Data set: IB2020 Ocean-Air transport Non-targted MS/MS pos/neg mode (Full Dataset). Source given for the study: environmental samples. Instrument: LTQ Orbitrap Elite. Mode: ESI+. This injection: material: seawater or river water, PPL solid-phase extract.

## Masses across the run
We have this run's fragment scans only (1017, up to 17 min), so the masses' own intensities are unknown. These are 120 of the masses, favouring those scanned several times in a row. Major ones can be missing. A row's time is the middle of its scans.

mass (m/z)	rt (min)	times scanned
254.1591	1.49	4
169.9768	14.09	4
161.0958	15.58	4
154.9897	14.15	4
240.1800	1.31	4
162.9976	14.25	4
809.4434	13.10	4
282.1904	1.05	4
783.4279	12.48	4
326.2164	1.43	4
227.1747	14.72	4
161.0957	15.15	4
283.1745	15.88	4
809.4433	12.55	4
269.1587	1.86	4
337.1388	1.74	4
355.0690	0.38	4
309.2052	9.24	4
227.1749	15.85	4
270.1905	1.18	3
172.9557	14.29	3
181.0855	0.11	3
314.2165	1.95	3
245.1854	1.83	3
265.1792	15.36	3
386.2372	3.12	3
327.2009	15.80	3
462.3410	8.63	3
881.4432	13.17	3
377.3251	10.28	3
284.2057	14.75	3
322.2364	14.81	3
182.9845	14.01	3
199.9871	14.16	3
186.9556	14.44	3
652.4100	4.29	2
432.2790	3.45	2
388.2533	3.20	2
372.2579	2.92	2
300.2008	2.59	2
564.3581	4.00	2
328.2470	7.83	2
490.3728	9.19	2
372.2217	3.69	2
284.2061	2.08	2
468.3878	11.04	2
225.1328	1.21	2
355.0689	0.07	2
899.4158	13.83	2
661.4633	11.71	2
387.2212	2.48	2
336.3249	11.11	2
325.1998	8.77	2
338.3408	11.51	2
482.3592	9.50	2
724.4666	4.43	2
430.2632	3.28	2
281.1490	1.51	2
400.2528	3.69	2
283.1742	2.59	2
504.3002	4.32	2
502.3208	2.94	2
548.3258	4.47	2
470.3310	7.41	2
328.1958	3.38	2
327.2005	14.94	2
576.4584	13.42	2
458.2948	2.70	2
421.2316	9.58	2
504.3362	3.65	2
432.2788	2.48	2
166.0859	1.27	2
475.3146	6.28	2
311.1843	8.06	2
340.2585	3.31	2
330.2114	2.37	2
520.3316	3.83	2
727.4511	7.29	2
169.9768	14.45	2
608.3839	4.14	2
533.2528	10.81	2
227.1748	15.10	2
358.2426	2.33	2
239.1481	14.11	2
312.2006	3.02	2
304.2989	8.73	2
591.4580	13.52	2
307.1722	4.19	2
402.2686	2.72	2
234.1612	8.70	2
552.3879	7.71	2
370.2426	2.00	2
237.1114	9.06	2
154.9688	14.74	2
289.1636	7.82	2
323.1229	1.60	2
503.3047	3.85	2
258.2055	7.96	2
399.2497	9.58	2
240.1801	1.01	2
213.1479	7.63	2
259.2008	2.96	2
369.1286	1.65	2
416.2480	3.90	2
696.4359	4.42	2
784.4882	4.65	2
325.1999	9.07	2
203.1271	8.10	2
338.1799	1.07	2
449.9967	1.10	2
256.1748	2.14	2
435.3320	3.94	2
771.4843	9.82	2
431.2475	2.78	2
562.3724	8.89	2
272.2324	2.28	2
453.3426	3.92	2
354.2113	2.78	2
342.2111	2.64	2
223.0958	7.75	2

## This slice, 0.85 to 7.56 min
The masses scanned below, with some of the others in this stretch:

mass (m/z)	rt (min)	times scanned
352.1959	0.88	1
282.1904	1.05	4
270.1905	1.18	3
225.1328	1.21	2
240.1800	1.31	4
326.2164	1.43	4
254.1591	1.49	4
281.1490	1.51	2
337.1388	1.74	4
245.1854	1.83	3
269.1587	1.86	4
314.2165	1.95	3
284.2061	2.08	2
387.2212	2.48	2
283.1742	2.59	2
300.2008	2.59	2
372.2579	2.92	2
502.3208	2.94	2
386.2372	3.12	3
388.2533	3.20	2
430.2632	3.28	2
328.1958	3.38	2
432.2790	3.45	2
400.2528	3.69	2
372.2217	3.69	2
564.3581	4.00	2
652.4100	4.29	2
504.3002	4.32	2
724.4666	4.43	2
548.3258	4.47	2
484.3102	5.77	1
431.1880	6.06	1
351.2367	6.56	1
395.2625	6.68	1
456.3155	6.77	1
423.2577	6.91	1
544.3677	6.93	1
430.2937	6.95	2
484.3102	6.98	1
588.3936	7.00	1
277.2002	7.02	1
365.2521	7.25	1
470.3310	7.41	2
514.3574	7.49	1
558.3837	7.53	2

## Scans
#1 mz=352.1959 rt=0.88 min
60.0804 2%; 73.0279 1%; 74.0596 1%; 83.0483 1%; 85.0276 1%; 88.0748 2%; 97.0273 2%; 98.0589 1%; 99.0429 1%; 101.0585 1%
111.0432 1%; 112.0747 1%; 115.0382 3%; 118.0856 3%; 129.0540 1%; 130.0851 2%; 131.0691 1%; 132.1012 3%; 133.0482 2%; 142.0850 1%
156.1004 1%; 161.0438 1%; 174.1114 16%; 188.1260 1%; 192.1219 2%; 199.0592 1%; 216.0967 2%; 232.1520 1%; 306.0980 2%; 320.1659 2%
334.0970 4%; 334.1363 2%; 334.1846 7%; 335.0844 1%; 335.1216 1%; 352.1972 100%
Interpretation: Losses from the precursor: H2O to 334.1846. By mass alone: 174.1114 C8H16NO3+, 132.1012 C6H14NO2+, 118.0856 C5H12NO2+, 115.0382 C5H7O3+, 60.0804 C3H10N+. Candidate ion formulas, none certain: C15H30NO8+ 0.90. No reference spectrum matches.

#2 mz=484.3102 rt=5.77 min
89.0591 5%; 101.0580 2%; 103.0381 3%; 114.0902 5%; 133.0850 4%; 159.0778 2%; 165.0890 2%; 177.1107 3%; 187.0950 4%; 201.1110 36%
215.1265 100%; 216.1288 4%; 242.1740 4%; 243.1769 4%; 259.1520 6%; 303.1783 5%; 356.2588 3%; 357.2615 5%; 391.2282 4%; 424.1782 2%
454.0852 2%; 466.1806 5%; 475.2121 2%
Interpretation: Tentative composition C22H46NO10+. The call may need more than this one scan.

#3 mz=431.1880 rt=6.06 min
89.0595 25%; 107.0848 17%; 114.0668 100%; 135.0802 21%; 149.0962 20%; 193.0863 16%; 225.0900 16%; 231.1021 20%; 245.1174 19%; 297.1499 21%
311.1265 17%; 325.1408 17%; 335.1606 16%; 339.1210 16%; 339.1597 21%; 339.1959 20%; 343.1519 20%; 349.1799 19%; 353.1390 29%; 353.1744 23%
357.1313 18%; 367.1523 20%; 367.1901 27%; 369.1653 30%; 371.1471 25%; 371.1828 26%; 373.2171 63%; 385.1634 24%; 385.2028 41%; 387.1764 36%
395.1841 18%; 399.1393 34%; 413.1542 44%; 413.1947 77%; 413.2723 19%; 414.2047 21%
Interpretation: Losses from the precursor: C6H6 to 353.1390. By mass alone: 135.0802 C9H11O+, 107.0848 C8H11+, 89.0595 C4H9O2+. No confident formula. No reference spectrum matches.

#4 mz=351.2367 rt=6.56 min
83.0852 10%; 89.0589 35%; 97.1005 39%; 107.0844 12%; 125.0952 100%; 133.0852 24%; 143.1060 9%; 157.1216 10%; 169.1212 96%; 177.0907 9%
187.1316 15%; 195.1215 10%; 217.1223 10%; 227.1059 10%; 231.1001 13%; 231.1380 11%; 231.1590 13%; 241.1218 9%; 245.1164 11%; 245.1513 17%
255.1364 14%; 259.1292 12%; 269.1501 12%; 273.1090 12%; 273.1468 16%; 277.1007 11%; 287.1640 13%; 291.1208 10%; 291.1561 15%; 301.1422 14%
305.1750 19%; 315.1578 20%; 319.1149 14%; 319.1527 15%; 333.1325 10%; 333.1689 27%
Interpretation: Assigned ions: 169.1212 C10H17O2+, 125.0952 C8H13O+. Ion C17H35O7+, likely [M+H]+ of C17H34O7; structure open.

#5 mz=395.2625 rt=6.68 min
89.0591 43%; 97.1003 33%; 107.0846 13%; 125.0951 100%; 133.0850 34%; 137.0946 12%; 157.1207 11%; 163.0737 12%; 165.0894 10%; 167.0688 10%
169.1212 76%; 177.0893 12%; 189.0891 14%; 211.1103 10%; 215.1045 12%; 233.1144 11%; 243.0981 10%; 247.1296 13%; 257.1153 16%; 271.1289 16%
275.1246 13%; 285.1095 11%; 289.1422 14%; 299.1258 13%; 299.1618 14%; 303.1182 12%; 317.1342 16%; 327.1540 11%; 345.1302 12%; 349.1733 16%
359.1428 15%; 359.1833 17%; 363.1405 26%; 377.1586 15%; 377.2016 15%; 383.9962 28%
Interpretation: Fragments: 169.1212 C10H17O2+, 125.0951 C8H13O+. Tentative composition C19H39O8+.

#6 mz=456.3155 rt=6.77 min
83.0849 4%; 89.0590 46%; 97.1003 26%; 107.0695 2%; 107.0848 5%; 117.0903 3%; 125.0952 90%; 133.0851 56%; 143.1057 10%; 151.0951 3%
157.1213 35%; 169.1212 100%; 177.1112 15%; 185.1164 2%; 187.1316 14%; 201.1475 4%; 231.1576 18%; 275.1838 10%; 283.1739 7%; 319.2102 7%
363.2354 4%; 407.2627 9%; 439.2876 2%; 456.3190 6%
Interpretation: Ion C21H46NO9+, likely [M+NH4]+ of C21H42O9; structure open.

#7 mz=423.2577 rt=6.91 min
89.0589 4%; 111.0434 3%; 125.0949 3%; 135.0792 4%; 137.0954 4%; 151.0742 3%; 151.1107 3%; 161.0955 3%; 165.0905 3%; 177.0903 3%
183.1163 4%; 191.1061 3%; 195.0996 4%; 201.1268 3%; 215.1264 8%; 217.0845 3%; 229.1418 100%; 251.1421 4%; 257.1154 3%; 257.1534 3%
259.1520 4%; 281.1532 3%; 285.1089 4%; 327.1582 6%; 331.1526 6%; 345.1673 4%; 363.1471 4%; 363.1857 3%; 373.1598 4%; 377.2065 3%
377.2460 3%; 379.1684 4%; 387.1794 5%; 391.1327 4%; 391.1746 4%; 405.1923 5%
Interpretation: Fragments: 259.1520 C13H23O5+, 229.1418 C12H21O4+, 215.1264 C11H19O4+. Tentative composition C20H39O9+.

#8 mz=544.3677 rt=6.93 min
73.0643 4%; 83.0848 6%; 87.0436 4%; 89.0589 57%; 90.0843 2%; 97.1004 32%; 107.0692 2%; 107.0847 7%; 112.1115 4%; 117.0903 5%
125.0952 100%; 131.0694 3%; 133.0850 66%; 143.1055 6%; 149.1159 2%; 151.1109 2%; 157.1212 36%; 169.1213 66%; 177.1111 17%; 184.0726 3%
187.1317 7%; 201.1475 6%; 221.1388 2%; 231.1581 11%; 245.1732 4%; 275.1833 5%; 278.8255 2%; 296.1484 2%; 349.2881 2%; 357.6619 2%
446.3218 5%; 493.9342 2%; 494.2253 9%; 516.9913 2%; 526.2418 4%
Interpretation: Fragments: 169.1213 C10H17O2+, 133.0850 C6H13O3+, 125.0952 C8H13O+, 89.0589 C4H9O2+. Ion C25H54NO11+, likely [M+NH4]+ of C25H50O11; structure open.
Possible structures for C25H50O11 [M+NH4]+ (probability): COC(=O)CCCCCCCOCCOCCOCCOCCOCCOCCOCCOCCO (in silico) 13%; other 87%

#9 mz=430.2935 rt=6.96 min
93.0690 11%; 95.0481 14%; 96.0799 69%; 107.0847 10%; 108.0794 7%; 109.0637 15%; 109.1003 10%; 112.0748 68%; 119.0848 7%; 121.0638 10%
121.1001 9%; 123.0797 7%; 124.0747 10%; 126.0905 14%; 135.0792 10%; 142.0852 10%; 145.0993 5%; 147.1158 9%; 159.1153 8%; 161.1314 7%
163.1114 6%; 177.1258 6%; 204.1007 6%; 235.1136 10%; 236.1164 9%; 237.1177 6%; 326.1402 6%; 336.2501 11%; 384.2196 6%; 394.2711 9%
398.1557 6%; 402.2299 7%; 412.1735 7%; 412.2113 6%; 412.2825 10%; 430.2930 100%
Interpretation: Fragments: 112.0748 C6H10NO+, 96.0799 C6H10N+. The ion is C26H40NO4+.

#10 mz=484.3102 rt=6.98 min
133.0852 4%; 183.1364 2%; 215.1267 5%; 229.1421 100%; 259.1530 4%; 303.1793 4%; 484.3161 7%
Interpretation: Ion C22H46NO10+, likely [M+NH4]+ of C22H42O10; structure open.
Possible structures for C22H42O10 [M+NH4]+ (probability): bis[2-[2-(2-hydroxyethoxy)ethoxy]ethyl] decanedioate, O=C(CCCCCCCCC(=O)OCCOCCOCCO)OCCOCCOCCO 20%; O=C(O)CCCCCCCCC(=O)OCCOCCOCCOCCOCCOCCO (in silico) 14%; other 66%

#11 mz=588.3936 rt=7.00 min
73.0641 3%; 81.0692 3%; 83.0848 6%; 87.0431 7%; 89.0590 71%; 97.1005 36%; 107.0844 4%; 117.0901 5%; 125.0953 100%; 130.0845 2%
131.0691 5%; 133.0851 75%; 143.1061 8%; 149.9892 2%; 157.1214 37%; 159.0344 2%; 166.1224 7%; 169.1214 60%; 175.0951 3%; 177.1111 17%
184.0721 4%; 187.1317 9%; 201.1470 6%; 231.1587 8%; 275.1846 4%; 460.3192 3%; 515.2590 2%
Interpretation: Ion C27H58NO12+, likely [M+NH4]+ of C27H54O12; structure open.

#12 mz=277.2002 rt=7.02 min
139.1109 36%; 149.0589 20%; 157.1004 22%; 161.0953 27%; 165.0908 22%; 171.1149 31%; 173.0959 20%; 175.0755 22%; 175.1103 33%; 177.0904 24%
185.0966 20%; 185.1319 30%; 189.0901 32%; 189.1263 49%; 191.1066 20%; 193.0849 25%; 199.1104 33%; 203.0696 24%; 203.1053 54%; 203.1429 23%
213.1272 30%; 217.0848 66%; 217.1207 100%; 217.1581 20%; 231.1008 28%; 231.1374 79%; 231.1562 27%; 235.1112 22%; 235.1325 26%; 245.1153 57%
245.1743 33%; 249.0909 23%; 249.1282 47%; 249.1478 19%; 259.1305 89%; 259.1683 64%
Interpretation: Losses from the precursor: CH4O to 245.1743. The ion is C14H29O5+. A better scan would help confirm this.

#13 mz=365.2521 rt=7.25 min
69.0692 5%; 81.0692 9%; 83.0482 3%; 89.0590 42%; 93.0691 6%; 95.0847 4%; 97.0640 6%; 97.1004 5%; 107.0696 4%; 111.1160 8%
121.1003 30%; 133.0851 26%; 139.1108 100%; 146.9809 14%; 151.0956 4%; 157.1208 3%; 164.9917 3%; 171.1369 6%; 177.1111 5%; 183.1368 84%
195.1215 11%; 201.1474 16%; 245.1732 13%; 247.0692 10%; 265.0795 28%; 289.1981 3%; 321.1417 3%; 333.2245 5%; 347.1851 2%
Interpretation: Ion C18H37O7+, likely [M+H]+ of C18H36O7; structure open.

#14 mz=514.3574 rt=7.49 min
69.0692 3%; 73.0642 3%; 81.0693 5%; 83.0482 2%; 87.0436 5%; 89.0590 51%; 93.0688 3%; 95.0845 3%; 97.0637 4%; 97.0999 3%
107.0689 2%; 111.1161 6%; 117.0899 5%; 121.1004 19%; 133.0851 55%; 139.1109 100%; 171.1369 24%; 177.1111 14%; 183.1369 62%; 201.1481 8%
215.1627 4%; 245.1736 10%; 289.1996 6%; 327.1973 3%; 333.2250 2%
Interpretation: Fragments: 183.1369 C11H19O2+, 139.1109 C9H15O+. Ion C24H52NO10+, likely [M+NH4]+ of C24H48O10; structure open. Class: Fatty Acyls.
Possible structures for C24H48O10 [M+NH4]+ (probability): COC(=O)CCCCCCCCOCCOCCOCCOCCOCCOCCOCCO (in silico) 10%; other 90%

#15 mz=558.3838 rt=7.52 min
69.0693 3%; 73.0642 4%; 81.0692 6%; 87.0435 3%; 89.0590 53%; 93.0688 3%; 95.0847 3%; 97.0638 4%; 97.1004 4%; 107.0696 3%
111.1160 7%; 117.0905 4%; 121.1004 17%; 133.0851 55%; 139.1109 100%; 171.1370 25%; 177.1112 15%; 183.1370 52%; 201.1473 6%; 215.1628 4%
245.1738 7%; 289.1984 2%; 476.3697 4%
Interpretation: Ion C26H56NO11+, likely [M+NH4]+ of C26H52O11; structure open. Class: Fatty Acyls.
Possible structures for C26H52O11 [M+NH4]+ (probability): COC(=O)CCCCCCCCOCCOCCOCCOCCOCCOCCOCCOCCO (in silico) 14%; other 86%

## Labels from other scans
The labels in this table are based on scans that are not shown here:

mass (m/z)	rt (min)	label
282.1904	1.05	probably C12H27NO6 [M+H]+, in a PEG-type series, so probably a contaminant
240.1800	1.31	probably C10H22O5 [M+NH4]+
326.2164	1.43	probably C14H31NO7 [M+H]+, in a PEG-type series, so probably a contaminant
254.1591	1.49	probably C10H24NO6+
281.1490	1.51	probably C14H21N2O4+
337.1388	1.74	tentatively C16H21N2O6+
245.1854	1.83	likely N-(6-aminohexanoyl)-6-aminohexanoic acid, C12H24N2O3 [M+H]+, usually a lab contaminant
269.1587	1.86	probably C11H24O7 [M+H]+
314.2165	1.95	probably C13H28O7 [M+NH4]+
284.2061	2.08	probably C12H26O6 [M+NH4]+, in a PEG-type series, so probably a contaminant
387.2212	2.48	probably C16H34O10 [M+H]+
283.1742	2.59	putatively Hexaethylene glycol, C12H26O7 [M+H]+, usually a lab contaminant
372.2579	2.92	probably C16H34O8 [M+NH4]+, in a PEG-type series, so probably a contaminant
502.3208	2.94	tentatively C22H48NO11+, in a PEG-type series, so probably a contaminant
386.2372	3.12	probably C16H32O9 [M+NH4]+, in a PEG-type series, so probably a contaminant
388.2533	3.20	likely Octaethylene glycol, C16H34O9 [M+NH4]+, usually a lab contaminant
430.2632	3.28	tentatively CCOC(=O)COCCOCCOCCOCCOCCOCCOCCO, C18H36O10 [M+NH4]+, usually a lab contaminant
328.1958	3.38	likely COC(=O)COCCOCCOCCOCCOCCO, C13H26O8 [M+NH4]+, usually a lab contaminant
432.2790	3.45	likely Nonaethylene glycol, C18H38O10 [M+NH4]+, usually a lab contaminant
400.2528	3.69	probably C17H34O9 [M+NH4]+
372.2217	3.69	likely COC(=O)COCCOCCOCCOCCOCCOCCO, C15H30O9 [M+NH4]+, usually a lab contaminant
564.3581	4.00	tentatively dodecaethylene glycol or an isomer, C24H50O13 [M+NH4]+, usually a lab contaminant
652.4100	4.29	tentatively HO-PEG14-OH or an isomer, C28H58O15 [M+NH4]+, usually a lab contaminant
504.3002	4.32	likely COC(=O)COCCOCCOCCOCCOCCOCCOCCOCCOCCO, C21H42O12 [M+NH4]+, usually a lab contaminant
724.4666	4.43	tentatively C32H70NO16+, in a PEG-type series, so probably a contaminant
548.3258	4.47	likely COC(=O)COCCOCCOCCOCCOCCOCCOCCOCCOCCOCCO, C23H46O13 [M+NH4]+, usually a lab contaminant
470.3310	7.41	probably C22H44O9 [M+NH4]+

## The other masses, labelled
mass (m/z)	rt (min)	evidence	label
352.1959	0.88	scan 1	unknown
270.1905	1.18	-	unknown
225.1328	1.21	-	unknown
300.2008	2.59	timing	probably [M+NH4]+ of the molecule that gives 283.1742 (putatively Hexaethylene glycol), usually a lab contaminant
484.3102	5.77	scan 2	tentatively C22H46NO10+
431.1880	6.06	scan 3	unknown
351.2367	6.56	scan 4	probably C17H34O7 [M+H]+
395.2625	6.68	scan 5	tentatively C19H39O8+
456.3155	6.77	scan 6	probably C21H42O9 [M+NH4]+
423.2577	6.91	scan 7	tentatively C20H39O9+
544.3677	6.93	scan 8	probably C25H50O11 [M+NH4]+
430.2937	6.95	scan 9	C26H40NO4+
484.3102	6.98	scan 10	probably C22H42O10 [M+NH4]+
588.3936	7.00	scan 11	probably C27H54O12 [M+NH4]+
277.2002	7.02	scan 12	probably C14H29O5+
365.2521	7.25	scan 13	probably C18H36O7 [M+H]+
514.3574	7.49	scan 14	probably C24H48O10 [M+NH4]+
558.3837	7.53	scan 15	probably C26H52O11 [M+NH4]+

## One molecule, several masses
- At 2.59 min, 2 masses probably come from one molecule, putatively Hexaethylene glycol (C12H26O7), usually a lab contaminant: 283.1742 [M+H]+ and 300.2008 [M+NH4]+.